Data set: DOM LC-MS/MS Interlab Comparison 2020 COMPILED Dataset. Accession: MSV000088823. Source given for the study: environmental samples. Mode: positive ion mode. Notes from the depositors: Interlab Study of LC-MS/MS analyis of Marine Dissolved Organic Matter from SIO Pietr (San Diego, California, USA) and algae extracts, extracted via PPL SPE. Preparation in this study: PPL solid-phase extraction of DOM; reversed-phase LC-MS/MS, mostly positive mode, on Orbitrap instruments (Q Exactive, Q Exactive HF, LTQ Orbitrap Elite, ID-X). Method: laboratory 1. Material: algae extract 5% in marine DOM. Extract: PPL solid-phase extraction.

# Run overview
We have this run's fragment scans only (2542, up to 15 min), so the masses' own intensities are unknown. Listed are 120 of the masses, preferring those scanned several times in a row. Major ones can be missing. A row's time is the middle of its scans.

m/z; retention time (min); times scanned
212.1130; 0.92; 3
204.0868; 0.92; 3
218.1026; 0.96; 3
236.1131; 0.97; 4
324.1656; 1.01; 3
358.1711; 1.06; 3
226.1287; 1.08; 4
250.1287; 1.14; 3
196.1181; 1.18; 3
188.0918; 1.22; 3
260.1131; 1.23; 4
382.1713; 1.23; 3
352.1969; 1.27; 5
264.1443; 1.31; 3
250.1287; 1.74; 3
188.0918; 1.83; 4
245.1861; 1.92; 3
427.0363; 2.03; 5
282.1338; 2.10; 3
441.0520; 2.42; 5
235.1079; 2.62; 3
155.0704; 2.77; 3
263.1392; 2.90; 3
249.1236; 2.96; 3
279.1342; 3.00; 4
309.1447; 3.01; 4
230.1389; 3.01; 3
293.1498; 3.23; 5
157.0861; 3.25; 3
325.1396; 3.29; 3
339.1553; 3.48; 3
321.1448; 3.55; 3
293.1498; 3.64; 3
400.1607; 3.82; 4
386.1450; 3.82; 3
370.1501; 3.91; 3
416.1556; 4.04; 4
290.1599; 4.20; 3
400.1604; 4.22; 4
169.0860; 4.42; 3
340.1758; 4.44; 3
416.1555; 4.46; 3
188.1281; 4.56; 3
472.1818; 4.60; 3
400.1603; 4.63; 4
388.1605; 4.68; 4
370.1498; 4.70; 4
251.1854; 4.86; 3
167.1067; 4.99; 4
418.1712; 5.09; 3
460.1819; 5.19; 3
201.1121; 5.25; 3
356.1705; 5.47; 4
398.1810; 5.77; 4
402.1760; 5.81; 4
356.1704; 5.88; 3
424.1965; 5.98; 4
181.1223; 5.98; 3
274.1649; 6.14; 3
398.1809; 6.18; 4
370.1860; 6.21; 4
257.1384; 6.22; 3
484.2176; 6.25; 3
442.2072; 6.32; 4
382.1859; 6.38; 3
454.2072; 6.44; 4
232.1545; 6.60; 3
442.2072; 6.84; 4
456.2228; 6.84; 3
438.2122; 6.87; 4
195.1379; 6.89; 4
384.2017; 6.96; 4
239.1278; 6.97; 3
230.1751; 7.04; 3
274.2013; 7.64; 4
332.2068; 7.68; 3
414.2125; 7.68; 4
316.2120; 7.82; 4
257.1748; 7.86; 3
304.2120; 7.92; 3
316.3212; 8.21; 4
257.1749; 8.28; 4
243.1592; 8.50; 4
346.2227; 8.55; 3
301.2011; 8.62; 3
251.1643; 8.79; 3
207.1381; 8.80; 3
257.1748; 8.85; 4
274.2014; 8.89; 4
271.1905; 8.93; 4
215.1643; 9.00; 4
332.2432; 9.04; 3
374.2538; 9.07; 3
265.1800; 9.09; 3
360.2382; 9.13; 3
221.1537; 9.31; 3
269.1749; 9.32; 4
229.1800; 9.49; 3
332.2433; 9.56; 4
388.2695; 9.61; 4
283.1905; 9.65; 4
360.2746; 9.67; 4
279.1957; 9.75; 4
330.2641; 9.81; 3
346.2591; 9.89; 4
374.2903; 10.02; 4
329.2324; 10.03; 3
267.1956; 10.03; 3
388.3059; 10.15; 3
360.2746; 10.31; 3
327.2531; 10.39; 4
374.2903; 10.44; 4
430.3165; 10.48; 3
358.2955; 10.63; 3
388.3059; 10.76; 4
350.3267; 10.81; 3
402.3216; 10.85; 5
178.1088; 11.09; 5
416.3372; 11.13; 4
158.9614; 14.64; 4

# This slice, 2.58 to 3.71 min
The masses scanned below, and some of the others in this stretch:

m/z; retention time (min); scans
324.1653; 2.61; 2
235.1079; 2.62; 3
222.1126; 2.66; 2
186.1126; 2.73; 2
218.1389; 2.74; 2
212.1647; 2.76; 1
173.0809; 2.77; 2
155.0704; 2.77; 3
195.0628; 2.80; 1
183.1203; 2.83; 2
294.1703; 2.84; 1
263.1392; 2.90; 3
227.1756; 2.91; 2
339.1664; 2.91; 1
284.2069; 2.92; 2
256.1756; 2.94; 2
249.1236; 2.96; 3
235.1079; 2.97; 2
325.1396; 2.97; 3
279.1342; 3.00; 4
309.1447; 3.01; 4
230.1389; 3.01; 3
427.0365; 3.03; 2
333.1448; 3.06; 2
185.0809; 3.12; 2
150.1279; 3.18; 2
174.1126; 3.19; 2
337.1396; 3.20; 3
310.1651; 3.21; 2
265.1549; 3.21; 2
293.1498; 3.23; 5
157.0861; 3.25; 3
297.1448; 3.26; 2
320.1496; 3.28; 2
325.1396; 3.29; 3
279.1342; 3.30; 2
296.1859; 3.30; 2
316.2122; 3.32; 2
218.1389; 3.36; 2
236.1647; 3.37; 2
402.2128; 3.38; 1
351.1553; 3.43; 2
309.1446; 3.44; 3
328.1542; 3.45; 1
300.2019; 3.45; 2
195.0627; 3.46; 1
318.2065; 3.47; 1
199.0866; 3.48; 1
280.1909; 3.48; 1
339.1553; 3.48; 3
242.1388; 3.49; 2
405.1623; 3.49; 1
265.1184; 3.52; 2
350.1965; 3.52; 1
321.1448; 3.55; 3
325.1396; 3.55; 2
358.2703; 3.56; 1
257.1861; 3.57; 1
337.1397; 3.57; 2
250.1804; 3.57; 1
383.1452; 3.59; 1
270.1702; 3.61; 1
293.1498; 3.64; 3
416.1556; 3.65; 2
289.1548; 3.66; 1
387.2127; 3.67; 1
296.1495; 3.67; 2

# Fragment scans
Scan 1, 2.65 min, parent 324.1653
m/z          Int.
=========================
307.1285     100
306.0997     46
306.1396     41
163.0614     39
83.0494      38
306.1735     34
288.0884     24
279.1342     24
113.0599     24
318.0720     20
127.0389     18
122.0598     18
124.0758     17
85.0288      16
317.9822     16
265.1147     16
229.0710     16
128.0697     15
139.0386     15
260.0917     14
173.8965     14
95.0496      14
Low-mass fragments fit 124.0758 C7H10NO+, 122.0598 C7H8NO+, 113.0599 C6H9O2+, 85.0288 C4H5O2+, 83.0494 C5H7O+. No confident formula. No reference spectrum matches.

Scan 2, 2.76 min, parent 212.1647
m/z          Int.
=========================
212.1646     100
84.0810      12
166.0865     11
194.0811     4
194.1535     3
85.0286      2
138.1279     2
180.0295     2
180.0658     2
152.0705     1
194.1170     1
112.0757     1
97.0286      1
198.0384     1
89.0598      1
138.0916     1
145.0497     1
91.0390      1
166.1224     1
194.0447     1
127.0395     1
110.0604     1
Losses from the precursor: H2O to 194.1535. Peaks explained: 194.1535 C12H20NO+, 85.0286 C4H5O2+, 84.0810 C5H10N+. Ion C12H22NO2+, likely [M+H]+ of C12H21NO2; structure open.

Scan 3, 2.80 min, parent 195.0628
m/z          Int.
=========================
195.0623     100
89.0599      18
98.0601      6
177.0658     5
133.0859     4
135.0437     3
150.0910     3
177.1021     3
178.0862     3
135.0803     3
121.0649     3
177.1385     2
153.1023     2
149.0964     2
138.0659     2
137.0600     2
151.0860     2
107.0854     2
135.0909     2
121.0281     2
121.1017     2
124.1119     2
Assigned ions: 137.0600 C8H9O2+, 135.0437 C8H7O2+, 121.0649 C8H9O+, 121.0281 C7H5O2+, 89.0599 C4H9O2+. Ion C8H12NaO4+, likely [M+Na]+ of C8H12O4; structure open.

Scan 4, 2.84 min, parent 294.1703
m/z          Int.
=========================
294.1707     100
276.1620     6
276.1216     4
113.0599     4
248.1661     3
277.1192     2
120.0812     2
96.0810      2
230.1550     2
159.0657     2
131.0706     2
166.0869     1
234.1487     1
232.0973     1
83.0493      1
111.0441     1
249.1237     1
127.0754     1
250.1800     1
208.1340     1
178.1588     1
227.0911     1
Losses from the precursor: CO2 to 250.1800, CH2O2 to 248.1661, C2H4O2 to 234.1487, CH2O2 + H2O to 230.1550. Peaks explained: 120.0812 C8H10N+, 113.0599 C6H9O2+. Best ion formula, uncertain: C16H24NO4+. Estimated probability 0.87.

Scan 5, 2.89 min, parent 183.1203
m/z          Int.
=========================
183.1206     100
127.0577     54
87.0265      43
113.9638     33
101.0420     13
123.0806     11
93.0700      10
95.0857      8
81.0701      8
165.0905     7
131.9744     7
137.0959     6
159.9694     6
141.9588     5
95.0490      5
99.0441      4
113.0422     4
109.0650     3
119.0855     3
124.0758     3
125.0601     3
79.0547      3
Losses from the precursor: C4H8 to 127.0577. Assigned ions: 127.0577 C7H11S+, 101.0420 C5H9S+, 87.0265 C4H7S+. Best ion formula, uncertain: C11H19S+. Estimated probability 0.76.

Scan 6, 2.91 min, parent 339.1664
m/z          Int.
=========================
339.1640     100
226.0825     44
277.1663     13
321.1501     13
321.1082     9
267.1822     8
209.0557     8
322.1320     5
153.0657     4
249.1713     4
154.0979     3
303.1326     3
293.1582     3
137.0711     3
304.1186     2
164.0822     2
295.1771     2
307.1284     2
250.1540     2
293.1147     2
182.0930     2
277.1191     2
Low-mass fragments fit 154.0979 C7H12N3O+, 153.0657 C7H9N2O2+, 137.0711 C7H9N2O+. Formula candidates: C15H23N4O5+ 0.51. Top candidate: [M+H]+ of C15H22N4O5. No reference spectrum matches.

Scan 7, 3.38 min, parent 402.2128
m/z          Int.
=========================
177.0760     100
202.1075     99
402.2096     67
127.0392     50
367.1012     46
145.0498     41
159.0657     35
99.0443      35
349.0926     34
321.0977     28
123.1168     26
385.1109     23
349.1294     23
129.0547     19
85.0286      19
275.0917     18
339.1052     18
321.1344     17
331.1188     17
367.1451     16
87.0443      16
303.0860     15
Low-mass fragments fit 159.0657 C7H11O4+, 145.0498 C6H9O4+, 127.0392 C6H7O3+, 123.1168 C9H15+, 99.0443 C5H7O2+. Formula candidates: C19H32NO8+ 0.21. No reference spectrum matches.

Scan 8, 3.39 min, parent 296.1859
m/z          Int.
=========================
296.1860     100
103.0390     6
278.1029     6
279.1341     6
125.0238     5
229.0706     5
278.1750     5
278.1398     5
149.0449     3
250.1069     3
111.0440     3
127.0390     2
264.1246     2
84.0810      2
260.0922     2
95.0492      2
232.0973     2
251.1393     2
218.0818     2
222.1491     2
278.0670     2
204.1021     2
Losses from the precursor: H2O to 278.1750. Best ion formula, uncertain: C16H26NO4+.

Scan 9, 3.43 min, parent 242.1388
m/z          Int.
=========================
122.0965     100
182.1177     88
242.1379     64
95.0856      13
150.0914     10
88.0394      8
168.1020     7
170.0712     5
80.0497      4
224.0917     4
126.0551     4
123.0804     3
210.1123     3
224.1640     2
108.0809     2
Losses from the precursor: C2H4O2 to 182.1177. Assigned ions: 182.1177 C10H16NO2+, 168.1020 C9H14NO2+, 150.0914 C9H12NO+, 122.0965 C8H12N+, 95.0856 C7H11+, 88.0394 C3H6NO2+. [M+H]+ of C12H19NO4; best candidate, uncertain: C=C(C)C1CNC(C(=O)OC)C1CC(=O)OC. Estimated probability 0.63.
Candidates for C12H19NO4 [M+H]+, with the chance of each: C=C(C)C1CNC(C(=O)OC)C1CC(=O)OC 0.63; not listed 0.37

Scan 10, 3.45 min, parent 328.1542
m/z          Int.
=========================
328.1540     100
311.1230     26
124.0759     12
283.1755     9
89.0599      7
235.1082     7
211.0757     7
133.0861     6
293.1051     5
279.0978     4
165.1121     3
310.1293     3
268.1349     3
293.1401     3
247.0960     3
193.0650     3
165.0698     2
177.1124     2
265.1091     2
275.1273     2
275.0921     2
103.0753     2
Peaks explained: 211.0757 C14H11O2+, 124.0759 C7H10NO+. Best ion formula, uncertain: C19H22NO4+.

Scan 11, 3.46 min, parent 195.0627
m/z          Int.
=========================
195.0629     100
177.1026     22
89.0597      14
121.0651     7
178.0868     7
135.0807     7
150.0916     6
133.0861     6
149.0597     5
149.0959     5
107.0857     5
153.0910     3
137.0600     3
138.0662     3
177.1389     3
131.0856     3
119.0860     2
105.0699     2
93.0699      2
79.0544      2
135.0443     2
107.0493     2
Fragments: 121.0651 C8H9O+, 89.0597 C4H9O2+. Ion C8H12NaO4+, likely [M+Na]+ of C8H12O4; structure open.

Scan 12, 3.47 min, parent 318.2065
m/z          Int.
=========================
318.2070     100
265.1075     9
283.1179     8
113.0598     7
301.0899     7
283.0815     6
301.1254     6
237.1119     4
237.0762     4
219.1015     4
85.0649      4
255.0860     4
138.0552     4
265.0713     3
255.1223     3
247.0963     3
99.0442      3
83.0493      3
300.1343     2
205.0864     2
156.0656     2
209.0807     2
Best ion formula, uncertain: C19H28NO3+.

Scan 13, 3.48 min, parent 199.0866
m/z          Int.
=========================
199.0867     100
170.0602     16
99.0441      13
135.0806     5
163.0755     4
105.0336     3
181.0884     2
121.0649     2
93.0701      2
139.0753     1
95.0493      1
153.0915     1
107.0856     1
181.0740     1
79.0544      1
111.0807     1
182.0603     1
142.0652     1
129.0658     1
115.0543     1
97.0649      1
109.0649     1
Assigned product ions: 170.0602 C11H8NO+, 105.0336 C7H5O+. Ion C12H11N2O+, likely [M+H]+ of C12H10N2O; structure open.

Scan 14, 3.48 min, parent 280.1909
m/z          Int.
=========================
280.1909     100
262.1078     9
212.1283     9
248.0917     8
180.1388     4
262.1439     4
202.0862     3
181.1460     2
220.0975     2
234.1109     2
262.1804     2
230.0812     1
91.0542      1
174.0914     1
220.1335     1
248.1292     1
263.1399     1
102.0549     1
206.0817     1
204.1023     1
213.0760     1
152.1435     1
Losses from the precursor: H2O to 262.1804, C5H8 to 212.1283. Best ion formula, uncertain: C16H26NO3+.

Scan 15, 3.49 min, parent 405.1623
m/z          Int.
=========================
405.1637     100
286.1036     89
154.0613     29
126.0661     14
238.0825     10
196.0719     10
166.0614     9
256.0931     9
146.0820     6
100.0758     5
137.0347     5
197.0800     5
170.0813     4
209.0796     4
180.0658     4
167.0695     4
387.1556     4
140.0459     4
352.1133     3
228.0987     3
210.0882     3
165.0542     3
Low-mass fragments fit 170.0813 C8H12NO3+, 154.0613 C6H8N3O2+, 126.0661 C5H8N3O+, 100.0758 C5H10NO+. Formula candidates: C15H25N4O9+ 0.23. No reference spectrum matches.

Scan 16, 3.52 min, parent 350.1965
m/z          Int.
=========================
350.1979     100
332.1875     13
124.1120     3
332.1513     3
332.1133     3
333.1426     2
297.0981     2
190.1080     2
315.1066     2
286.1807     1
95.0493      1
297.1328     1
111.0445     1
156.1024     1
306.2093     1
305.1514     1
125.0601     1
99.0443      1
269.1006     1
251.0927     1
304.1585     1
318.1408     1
Best ion formula, uncertain: C19H28NO5+.

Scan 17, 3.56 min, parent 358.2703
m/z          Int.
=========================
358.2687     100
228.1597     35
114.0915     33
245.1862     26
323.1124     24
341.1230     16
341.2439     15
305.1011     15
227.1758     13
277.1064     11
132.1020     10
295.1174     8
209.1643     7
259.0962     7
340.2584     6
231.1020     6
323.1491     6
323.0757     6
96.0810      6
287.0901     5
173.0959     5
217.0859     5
Losses from the precursor: NH3 to 341.2439. [M+H]+ of C18H35N3O4; best candidate, uncertain: 6-[6-(6-aminohexanoylamino)hexanoylamino]hexanoic acid, NCCCCCC(=O)NCCCCCC(=O)NCCCCCC(=O)O. Estimated probability 0.52.
Candidates for C18H35N3O4 [M+H]+, with the chance of each: 6-[6-(6-aminohexanoylamino)hexanoylamino]hexanoic acid, NCCCCCC(=O)NCCCCCC(=O)NCCCCCC(=O)O 0.52; not listed 0.48

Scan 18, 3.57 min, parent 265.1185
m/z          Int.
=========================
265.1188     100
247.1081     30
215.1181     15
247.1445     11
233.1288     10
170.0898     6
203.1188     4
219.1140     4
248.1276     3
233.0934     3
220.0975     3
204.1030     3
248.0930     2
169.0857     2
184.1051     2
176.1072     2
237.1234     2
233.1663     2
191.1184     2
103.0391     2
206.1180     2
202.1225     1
Losses from the precursor: H2O to 247.1081, CH4O to 233.0934, CH2O2 to 219.1140. The ion is C13H17N2O4+.

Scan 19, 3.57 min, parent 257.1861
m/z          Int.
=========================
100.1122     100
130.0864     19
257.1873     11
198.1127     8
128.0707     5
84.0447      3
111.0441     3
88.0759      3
Ion C13H25N2O3+, likely [M+H]+ of C13H24N2O3; structure open. Estimated probability 0.72. Class: Carboxylic acids and derivatives.
Candidates for C13H24N2O3 [M+H]+, with the chance of each: CCC(C)C(NC)C(=O)N1CCCC1C(=O)OC (in silico) 0.12; not listed 0.88

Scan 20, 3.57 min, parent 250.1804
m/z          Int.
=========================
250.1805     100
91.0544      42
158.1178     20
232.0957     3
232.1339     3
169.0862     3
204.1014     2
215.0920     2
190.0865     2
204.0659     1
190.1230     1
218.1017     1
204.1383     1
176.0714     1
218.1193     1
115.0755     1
Fragment formulas: 158.1178 C8H16NO2+, 91.0544 C7H7+. Ion C15H24NO2+, likely [M]+ of C15H24NO2; structure open. Estimated probability 0.87.
Candidates, with the chance of each: C[N+](C)(CCCCCC(=O)O)Cc1ccccc1 as [M]+ (in silico) 0.21; 8-(benzylamino)octanoic acid, O=C(O)CCCCCCCNCc1ccccc1 as [M+H]+ 0.03; not listed 0.76

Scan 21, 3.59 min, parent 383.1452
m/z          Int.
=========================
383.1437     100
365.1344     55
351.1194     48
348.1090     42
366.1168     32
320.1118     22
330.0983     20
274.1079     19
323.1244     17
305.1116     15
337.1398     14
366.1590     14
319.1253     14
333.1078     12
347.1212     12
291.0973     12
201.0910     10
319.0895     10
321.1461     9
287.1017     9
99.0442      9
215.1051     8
Losses from the precursor: H2O to 365.1344, CH4O to 351.1194, H2O + NH3 to 348.1090, C2H4O2 to 323.1244. Ion C17H23N2O8+, likely [M+H]+ of C17H22N2O8; structure open. This scan alone may not settle the call. Estimated probability 0.87.

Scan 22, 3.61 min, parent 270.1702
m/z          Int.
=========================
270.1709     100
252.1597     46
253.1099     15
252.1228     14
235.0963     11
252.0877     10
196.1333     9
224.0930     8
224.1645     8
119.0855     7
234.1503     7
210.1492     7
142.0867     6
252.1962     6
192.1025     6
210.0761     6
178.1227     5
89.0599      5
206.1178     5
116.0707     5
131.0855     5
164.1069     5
Losses from the precursor: H2O to 252.1597, 2 H2O to 234.1503, CH2O2 to 224.1645, C2H4O2 to 210.1492. Best ion formula, uncertain: C14H24NO4+. Estimated probability 0.90.

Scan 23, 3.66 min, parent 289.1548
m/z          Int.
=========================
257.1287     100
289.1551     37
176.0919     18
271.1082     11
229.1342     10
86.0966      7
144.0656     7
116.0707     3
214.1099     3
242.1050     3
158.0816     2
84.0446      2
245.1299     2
Losses from the precursor: CH4O to 257.1287. [M+H]+ of C16H20N2O3; best candidate, uncertain: COC(=O)c1ccc(C)cc1C1=NC(C)(C(C)C)C(=O)N1. Estimated probability 0.60.
Candidates for C16H20N2O3 [M+H]+, with the chance of each: COC(=O)c1ccc(C)cc1C1=NC(C)(C(C)C)C(=O)N1 0.60; Imazamethabenz methyl (meta), COC(=O)c1cc(C)ccc1C1=NC(C)(C(C)C)C(=O)N1 0.16; Rollipyrrole, C=CC1=C(C)C(=O)NC1(C=C1NC(=O)C(CC)=C1C)OC 0.06; CCC1=C(C)C(=O)NC1=Cc1[nH]c(C)c(C(=O)OC)c1C 0.04; not listed 0.14

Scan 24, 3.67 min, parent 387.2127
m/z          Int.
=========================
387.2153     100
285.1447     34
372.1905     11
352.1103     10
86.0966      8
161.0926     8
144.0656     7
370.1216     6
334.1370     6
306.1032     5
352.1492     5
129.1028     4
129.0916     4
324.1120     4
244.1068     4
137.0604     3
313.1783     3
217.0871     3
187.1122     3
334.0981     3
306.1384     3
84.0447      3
Low-mass fragments fit 161.0926 C6H13N2O3+, 144.0656 C6H10NO3+, 129.1028 C6H13N2O+, 129.0916 C7H13O2+, 86.0966 C5H12N+. Formula candidates: C18H31N2O7+ 0.23. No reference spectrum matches.

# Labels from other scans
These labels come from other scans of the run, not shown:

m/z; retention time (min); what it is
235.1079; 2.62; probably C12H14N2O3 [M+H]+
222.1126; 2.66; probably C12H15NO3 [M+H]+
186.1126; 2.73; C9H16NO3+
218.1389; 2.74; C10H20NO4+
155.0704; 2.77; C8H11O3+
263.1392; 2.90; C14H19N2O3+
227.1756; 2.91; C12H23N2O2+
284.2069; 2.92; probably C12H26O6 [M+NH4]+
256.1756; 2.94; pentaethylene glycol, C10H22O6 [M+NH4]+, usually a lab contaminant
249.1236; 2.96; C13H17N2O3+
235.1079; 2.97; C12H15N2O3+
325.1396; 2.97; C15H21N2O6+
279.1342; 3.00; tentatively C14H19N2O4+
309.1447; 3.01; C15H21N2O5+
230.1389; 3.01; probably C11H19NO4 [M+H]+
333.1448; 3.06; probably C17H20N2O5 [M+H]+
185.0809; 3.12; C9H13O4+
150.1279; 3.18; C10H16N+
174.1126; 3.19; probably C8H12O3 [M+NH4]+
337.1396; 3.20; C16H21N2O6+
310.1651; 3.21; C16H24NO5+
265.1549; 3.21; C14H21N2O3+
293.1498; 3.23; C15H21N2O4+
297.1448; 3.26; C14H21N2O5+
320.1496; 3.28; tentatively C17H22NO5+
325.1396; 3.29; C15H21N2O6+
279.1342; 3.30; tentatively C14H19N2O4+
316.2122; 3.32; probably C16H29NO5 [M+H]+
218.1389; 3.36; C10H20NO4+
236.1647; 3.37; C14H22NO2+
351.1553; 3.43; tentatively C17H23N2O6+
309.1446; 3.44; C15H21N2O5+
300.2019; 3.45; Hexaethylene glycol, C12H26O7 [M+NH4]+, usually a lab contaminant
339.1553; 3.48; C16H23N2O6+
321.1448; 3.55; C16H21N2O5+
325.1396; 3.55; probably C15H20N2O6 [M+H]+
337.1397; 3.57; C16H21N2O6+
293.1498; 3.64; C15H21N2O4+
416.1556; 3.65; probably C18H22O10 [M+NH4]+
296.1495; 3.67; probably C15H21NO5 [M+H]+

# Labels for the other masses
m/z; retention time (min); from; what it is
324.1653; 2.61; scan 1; unlabelled
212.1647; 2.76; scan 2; probably C12H21NO2 [M+H]+
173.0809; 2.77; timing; probably [M+H]+ of the molecule that gives 195.0628 (C8H12O4)
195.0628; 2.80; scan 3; probably C8H12O4 [M+Na]+
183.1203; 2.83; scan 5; tentatively C11H19S+
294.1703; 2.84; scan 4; tentatively C16H24NO4+
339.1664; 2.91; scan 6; unlabelled
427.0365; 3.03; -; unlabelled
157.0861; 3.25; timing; probably [M+H]+ of the molecule that gives 174.1126 (C8H12O3)
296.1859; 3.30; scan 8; tentatively C16H26NO4+
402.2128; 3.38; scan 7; unlabelled
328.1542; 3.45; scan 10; tentatively C19H22NO4+
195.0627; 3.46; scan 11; probably C8H12O4 [M+Na]+
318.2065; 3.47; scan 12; tentatively C19H28NO3+
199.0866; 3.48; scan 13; probably C12H10N2O [M+H]+
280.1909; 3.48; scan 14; tentatively C16H26NO3+
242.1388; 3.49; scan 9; tentatively C=C(C)C1CNC(C(=O)OC)C1CC(=O)OC, C12H19NO4 [M+H]+
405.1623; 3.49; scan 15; unlabelled
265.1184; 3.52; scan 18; probably C13H17N2O4+
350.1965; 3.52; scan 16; tentatively C19H28NO5+
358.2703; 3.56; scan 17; tentatively 6-[6-(6-aminohexanoylamino)hexanoylamino]hexanoic acid, C18H35N3O4 [M+H]+, usually a lab contaminant
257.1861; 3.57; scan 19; probably C13H24N2O3 [M+H]+
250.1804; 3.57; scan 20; probably C15H24NO2 [M]+
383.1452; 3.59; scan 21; probably C17H22N2O8 [M+H]+
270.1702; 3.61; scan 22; tentatively C14H24NO4+
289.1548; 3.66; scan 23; tentatively COC(=O)c1ccc(C)cc1C1=NC(C)(C(C)C)C(=O)N1, C16H20N2O3 [M+H]+
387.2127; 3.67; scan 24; unlabelled

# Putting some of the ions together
- At 2.80 min, 2 masses probably come from one molecule, C8H12O4: 195.0628 [M+Na]+ and 173.0809 [M+H]+.
- At 3.19 min, 2 masses probably come from one molecule, C8H12O3: 174.1126 [M+NH4]+ and 157.0861 [M+H]+.